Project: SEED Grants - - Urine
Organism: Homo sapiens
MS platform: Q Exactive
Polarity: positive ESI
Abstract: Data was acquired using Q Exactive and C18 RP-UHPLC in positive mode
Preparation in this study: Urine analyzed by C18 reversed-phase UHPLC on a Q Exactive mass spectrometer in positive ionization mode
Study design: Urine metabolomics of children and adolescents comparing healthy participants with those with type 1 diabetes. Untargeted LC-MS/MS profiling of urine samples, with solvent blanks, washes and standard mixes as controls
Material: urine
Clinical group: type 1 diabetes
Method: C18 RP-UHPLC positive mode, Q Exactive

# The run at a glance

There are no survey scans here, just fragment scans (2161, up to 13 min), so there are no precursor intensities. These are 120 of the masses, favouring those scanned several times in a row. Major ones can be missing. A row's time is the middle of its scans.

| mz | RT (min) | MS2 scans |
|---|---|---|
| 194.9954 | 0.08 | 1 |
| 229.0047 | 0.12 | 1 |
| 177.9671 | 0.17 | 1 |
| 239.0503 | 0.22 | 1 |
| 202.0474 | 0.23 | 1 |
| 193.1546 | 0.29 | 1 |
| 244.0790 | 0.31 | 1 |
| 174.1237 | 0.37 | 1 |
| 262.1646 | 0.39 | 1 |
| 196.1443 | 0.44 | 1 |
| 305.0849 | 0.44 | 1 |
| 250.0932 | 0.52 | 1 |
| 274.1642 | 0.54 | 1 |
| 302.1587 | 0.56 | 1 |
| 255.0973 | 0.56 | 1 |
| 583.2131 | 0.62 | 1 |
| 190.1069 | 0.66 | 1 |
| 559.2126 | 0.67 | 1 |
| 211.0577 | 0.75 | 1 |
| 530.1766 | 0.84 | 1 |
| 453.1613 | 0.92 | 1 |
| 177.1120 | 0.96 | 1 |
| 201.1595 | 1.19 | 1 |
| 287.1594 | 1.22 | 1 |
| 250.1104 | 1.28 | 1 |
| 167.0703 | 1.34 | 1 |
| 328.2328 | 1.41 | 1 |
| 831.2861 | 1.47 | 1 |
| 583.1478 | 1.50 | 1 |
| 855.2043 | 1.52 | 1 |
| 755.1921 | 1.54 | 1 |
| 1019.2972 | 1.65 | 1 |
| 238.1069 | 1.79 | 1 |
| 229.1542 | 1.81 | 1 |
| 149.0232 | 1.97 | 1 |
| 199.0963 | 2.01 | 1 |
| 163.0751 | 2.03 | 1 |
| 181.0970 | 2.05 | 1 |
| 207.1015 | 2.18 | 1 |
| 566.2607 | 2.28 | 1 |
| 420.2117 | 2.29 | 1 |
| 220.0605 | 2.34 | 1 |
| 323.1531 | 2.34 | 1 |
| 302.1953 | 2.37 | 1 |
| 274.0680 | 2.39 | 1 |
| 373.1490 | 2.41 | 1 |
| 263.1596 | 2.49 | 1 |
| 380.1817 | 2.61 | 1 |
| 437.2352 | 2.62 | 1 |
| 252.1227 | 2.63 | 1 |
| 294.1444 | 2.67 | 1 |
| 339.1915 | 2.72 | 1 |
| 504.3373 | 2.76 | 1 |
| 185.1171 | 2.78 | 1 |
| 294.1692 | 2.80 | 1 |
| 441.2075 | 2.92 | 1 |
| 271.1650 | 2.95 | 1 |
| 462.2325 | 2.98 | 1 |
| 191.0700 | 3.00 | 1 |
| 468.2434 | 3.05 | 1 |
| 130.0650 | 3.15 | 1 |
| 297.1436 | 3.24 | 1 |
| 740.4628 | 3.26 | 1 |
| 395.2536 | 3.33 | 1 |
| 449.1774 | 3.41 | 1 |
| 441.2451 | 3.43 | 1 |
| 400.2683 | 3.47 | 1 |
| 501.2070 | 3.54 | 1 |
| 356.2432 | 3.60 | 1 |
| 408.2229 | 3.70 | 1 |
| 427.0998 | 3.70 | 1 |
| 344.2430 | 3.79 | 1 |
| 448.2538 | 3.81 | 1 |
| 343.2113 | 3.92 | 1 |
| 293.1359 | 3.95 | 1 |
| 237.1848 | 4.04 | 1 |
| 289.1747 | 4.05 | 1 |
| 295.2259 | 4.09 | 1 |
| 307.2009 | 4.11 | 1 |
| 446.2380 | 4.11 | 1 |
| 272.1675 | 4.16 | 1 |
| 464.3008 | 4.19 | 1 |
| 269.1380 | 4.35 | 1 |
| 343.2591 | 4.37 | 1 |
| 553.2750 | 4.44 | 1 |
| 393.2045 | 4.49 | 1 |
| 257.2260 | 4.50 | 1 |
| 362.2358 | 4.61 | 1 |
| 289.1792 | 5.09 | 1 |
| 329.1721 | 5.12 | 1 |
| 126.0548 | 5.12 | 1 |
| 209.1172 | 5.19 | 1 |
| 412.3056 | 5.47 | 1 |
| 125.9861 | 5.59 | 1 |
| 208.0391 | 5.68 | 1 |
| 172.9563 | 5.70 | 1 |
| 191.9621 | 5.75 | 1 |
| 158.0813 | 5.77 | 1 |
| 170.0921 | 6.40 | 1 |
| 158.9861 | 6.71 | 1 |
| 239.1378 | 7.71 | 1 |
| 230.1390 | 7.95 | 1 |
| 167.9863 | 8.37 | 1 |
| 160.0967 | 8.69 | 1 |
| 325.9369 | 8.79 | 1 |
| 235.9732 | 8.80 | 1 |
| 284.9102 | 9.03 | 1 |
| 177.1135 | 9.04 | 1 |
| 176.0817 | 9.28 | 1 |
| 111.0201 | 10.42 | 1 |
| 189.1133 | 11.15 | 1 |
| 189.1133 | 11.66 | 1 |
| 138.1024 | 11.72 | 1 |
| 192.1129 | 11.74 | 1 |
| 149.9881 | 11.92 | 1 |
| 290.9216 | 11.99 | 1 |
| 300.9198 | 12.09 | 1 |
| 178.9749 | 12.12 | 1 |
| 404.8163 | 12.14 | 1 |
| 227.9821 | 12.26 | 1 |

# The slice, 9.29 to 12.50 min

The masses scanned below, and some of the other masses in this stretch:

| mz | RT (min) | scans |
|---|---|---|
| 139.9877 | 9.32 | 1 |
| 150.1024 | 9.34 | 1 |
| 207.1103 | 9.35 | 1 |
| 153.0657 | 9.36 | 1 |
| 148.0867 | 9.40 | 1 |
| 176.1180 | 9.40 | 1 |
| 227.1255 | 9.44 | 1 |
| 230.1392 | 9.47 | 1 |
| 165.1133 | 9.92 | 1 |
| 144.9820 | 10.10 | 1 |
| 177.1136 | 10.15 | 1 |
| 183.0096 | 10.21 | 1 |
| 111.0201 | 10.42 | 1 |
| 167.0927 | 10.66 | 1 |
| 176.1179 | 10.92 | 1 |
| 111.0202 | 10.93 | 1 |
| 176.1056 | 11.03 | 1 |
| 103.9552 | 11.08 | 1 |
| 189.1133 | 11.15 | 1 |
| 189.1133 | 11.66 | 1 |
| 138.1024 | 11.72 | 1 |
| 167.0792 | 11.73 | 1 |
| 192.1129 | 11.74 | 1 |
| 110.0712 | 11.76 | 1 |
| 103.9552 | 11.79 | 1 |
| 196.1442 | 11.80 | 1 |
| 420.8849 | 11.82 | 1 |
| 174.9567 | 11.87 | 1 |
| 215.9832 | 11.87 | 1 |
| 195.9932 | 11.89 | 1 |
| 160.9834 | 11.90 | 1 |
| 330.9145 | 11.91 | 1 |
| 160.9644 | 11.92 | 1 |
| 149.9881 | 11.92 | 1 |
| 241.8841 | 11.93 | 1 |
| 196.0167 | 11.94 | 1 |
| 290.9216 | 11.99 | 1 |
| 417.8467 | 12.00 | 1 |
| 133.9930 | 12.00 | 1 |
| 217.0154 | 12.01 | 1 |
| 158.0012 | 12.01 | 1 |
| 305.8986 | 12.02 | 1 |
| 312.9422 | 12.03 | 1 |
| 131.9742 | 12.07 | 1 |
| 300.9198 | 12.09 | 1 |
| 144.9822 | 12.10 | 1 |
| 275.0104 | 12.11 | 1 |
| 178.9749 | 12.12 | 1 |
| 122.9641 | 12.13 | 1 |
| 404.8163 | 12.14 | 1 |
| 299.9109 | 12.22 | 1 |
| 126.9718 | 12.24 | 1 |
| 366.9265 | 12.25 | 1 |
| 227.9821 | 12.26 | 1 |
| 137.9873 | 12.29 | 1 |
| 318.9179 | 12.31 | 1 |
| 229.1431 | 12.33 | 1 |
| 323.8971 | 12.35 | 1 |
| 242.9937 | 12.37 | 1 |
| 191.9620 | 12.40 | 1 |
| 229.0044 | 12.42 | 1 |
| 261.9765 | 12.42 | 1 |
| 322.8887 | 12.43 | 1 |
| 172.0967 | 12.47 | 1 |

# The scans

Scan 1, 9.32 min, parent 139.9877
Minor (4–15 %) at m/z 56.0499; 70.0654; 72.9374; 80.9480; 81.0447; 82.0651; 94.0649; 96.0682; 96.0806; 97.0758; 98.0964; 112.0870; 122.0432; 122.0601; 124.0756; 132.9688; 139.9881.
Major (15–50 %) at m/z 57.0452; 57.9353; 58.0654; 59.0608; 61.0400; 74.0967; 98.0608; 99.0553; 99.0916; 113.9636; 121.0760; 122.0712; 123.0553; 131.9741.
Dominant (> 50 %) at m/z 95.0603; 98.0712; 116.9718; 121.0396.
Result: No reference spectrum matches. No formula scored well.

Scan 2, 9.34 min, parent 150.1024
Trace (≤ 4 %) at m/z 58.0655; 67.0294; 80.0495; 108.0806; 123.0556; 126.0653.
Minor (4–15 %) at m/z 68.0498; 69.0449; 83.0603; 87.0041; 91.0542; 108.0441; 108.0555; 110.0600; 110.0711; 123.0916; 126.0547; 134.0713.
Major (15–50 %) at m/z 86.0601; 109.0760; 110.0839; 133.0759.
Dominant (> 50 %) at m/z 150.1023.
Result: Ion formula C8H12N3+; adduct and structure open.
Annotated peaks:
- m/z 150.1023 precursor
- m/z 134.0713 C7H8N3+ loss of CH4
- m/z 133.0759 C8H9N2+ loss of NH3
- m/z 123.0916 C7H11N2+ loss of HCN
- m/z 110.0711 C5H8N3+ loss of C3H4
- m/z 109.0760 C6H9N2+ loss of C2H3N
- m/z 108.0806 C7H10N+ loss of CH2N2
- m/z 108.0555 C5H6N3+ loss of C3H6
- m/z 91.0542 C7H7+ loss of CH5N3
- m/z 83.0603 C4H7N2+ loss of C4H5N
- m/z 80.0495 C5H6N+ loss of C3H6N2
- m/z 69.0449 C3H5N2+ loss of C5H7N
- m/z 68.0498 C4H6N+ loss of C4H6N2
- m/z 67.0294 C3H3N2+ loss of C5H9N
- m/z 58.0655 C3H8N+ loss of C5H4N2

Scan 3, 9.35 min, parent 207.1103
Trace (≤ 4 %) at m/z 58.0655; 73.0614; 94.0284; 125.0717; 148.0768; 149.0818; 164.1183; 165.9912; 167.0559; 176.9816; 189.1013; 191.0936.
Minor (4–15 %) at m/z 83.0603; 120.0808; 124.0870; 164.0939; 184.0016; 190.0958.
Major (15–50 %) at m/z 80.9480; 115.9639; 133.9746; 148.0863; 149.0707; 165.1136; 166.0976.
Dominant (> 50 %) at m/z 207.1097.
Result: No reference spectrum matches. No formula scored well. Fragments with one fitting formula: 166.0976 C8H12N3O+, 165.1136 C8H13N4+, 148.0863 C8H10N3+, 83.0603 C4H7N2+, 58.0655 C3H8N+.

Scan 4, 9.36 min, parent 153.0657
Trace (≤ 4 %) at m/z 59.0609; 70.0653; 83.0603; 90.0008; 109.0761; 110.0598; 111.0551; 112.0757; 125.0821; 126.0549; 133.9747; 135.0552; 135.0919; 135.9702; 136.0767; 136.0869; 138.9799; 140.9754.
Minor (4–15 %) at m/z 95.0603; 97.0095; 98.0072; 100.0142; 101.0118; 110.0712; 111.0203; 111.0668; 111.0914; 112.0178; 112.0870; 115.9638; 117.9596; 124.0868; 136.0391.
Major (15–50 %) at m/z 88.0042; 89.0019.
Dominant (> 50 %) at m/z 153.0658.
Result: Likely formula C7H8N2O2 ([M+H]+, ion C7H9N2O2+).

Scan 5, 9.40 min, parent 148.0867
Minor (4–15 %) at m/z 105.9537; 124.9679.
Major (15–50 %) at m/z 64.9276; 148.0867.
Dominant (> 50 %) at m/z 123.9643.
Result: Ion formula C8H10N3+; adduct and structure open. May be an in-source fragment. Much of the strong signal is not assigned to this ion.

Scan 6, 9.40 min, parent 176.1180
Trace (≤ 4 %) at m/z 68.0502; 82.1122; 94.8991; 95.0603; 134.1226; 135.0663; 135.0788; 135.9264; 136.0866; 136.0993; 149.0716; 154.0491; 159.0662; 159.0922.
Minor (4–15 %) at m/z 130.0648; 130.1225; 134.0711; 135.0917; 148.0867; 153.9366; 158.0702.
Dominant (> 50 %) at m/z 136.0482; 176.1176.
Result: Best ion formula, uncertain: C10H14N3+.

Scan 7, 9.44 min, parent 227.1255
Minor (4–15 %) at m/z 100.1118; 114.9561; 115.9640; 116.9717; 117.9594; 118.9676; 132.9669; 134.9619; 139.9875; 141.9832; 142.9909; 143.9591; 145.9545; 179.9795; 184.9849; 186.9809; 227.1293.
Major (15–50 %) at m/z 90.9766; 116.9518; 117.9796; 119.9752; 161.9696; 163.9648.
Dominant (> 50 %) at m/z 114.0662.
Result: Likely inorganic or metal-containing ion.

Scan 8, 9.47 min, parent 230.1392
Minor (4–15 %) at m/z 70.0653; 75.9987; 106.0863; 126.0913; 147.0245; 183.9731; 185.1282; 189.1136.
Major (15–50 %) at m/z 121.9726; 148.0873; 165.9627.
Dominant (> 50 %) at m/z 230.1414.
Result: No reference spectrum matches. No formula scored well. Fragments with one fitting formula: 126.0913 C7H12NO+, 106.0863 C4H12NO2+, 70.0653 C4H8N+. Commonly read as 70.0653 (proline immonium), though other structures fit.

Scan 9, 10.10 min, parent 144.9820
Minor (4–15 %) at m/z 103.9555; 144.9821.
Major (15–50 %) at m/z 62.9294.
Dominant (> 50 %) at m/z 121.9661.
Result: Likely inorganic or metal-containing ion.

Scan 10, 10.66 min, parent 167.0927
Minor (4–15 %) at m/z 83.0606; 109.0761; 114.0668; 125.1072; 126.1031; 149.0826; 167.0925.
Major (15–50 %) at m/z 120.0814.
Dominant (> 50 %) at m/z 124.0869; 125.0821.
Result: Ion formula C7H11N4O+; adduct and structure open.
Annotated peaks:
- m/z 167.0925 precursor
- m/z 149.0826 C7H9N4+ loss of H2O
- m/z 125.0821 C5H9N4+ loss of C2H2O
- m/z 124.0869 C6H10N3+ loss of HNCO
- m/z 114.0668 C4H8N3O+ loss of C3H3N
- m/z 109.0761 C6H9N2+ loss of CH2N2O
- m/z 83.0606 C4H7N2+ loss of C3H4N2O

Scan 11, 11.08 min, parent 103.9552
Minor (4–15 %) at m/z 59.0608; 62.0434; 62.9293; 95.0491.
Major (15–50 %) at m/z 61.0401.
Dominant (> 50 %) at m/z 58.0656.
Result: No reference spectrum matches. No formula scored well.

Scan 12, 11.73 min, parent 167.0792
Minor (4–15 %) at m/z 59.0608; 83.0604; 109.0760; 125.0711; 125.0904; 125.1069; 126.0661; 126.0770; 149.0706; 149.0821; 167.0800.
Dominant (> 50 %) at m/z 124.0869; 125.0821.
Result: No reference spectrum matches. No formula scored well. Fragments with one fitting formula: 126.0661 C5H8N3O+, 125.0821 C5H9N4+, 125.0711 C6H9N2O+, 83.0604 C4H7N2+, 59.0608 C2H7N2+.

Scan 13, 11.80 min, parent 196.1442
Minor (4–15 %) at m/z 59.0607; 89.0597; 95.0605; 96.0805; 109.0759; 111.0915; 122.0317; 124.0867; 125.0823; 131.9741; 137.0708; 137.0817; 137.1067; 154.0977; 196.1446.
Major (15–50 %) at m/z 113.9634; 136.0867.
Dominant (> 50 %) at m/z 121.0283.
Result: Best ion formula, uncertain: C10H18N3O+. A better scan would help confirm this. Much of the strong signal is not assigned to this ion.

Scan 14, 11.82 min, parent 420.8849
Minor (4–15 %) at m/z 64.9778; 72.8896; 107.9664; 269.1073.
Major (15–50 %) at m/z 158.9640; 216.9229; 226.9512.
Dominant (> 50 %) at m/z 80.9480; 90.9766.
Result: Likely inorganic or metal-containing ion.

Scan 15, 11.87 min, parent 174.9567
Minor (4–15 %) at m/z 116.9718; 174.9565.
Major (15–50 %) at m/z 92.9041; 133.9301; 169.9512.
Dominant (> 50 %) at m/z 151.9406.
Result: Likely inorganic or metal-containing ion.

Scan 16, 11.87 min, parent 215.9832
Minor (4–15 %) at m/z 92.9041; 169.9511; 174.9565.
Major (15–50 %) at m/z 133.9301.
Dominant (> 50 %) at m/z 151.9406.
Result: Likely inorganic or metal-containing ion.

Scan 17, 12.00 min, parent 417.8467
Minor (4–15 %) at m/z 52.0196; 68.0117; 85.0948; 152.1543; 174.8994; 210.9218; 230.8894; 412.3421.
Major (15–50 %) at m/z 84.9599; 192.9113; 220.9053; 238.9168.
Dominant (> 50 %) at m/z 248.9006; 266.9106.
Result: Likely inorganic or metal-containing ion.

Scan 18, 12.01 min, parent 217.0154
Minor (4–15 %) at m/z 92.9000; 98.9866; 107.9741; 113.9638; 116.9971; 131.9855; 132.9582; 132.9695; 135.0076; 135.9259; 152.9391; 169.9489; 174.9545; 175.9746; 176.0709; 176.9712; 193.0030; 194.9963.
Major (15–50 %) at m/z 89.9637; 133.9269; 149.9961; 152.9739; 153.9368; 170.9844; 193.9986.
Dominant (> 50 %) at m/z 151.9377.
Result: Likely inorganic or metal-containing ion.

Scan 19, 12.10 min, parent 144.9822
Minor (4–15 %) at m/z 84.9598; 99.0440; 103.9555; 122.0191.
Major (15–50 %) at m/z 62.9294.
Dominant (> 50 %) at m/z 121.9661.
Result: Likely inorganic or metal-containing ion.

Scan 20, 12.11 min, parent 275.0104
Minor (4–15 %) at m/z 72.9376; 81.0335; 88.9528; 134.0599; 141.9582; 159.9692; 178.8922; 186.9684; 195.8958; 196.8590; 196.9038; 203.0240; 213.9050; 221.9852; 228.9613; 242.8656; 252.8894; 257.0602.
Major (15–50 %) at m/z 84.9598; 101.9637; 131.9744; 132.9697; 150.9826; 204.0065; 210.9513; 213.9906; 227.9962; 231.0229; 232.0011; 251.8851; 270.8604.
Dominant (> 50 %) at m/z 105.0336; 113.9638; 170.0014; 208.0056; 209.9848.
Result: Likely inorganic or metal-containing ion.

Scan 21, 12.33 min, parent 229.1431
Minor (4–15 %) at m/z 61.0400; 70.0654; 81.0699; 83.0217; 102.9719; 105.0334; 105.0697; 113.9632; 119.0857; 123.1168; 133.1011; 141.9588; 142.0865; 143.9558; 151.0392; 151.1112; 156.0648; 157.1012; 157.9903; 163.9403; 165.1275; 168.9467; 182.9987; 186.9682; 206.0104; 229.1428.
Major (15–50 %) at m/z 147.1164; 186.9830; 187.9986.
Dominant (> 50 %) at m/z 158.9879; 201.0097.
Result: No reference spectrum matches. No formula scored well. Losses from the precursor: CH2O2 + H2O to 165.1275. Fragments with one fitting formula: 165.1275 C11H17O+, 81.0699 C6H9+, 70.0654 C4H8N+.

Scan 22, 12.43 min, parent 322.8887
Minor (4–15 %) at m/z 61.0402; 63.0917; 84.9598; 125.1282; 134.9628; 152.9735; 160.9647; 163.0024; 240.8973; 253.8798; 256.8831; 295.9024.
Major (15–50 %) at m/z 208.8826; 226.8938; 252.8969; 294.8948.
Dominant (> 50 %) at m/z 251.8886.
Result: Likely inorganic or metal-containing ion.

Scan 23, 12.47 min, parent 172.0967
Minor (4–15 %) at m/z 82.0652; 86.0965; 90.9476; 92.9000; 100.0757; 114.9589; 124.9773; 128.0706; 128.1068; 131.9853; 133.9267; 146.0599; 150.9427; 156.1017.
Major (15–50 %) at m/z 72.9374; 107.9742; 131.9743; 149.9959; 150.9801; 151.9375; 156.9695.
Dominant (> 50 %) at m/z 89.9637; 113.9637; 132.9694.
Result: Best ion formula, uncertain: C8H14NO3+. Much of the strong signal is not assigned to this ion.

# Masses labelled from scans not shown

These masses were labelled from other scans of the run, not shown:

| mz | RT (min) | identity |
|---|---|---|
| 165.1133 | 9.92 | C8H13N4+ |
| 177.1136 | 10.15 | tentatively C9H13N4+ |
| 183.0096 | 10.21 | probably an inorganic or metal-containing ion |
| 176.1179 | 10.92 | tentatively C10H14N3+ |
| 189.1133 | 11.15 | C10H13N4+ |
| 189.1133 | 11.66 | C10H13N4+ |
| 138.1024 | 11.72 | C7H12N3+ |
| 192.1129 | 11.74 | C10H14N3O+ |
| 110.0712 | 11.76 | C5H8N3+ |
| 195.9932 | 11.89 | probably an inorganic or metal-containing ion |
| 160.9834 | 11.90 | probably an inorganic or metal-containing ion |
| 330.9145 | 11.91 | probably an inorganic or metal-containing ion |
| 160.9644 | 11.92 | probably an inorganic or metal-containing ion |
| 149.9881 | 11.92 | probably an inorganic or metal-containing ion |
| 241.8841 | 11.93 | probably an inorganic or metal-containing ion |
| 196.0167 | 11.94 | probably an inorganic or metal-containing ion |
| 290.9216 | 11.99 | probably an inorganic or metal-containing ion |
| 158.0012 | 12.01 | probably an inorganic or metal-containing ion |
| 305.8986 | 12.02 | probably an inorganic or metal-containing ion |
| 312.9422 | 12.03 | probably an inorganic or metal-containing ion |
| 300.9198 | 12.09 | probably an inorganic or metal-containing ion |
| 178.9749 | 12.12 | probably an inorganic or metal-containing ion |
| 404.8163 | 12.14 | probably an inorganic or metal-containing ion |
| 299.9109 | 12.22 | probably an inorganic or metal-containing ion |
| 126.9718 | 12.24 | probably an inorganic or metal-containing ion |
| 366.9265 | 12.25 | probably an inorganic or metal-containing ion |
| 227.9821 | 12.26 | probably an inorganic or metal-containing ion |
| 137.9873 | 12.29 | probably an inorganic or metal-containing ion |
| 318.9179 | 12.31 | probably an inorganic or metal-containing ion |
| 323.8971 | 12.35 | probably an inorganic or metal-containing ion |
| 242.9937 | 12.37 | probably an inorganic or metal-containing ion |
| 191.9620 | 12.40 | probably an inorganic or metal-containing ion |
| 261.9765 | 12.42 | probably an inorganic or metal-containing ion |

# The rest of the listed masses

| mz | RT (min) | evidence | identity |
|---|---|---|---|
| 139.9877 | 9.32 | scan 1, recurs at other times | unassigned (perhaps background, or a peak's tail) |
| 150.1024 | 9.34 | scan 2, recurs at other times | C8H12N3+ (perhaps background, or a peak's tail) |
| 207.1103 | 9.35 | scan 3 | unassigned |
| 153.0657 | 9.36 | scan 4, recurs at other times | probably C7H8N2O2 [M+H]+ (perhaps background, or a peak's tail) |
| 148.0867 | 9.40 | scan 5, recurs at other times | probably C8H10N3+ (the spectrum may be mixed) (perhaps background, or a peak's tail) |
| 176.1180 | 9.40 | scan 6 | tentatively C10H14N3+ |
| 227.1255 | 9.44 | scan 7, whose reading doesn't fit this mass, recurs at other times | unassigned (perhaps background, or a peak's tail) |
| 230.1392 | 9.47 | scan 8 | unassigned |
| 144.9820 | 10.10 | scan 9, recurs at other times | probably an inorganic or metal-containing ion (perhaps background, or a peak's tail) |
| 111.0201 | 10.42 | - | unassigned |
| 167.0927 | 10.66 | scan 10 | C7H11N4O+ |
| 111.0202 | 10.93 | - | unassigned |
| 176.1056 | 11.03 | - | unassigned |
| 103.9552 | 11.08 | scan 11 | unassigned |
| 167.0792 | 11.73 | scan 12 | unassigned |
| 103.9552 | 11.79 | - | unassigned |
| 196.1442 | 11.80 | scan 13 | tentatively C10H18N3O+ (the spectrum may be mixed) |
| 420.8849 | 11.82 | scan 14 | probably an inorganic or metal-containing ion |
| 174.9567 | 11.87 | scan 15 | probably an inorganic or metal-containing ion |
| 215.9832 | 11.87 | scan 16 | probably an inorganic or metal-containing ion |
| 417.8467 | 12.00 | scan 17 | probably an inorganic or metal-containing ion |
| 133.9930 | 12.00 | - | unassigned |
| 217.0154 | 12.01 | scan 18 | probably an inorganic or metal-containing ion |
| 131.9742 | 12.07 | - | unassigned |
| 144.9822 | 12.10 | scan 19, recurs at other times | probably an inorganic or metal-containing ion (perhaps background, or a peak's tail) |
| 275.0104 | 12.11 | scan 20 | probably an inorganic or metal-containing ion |
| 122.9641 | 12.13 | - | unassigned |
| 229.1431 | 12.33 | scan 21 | unassigned |
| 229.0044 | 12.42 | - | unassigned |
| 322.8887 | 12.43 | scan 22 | probably an inorganic or metal-containing ion |
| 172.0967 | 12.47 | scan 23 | tentatively C8H14NO3+ (the spectrum may be mixed) |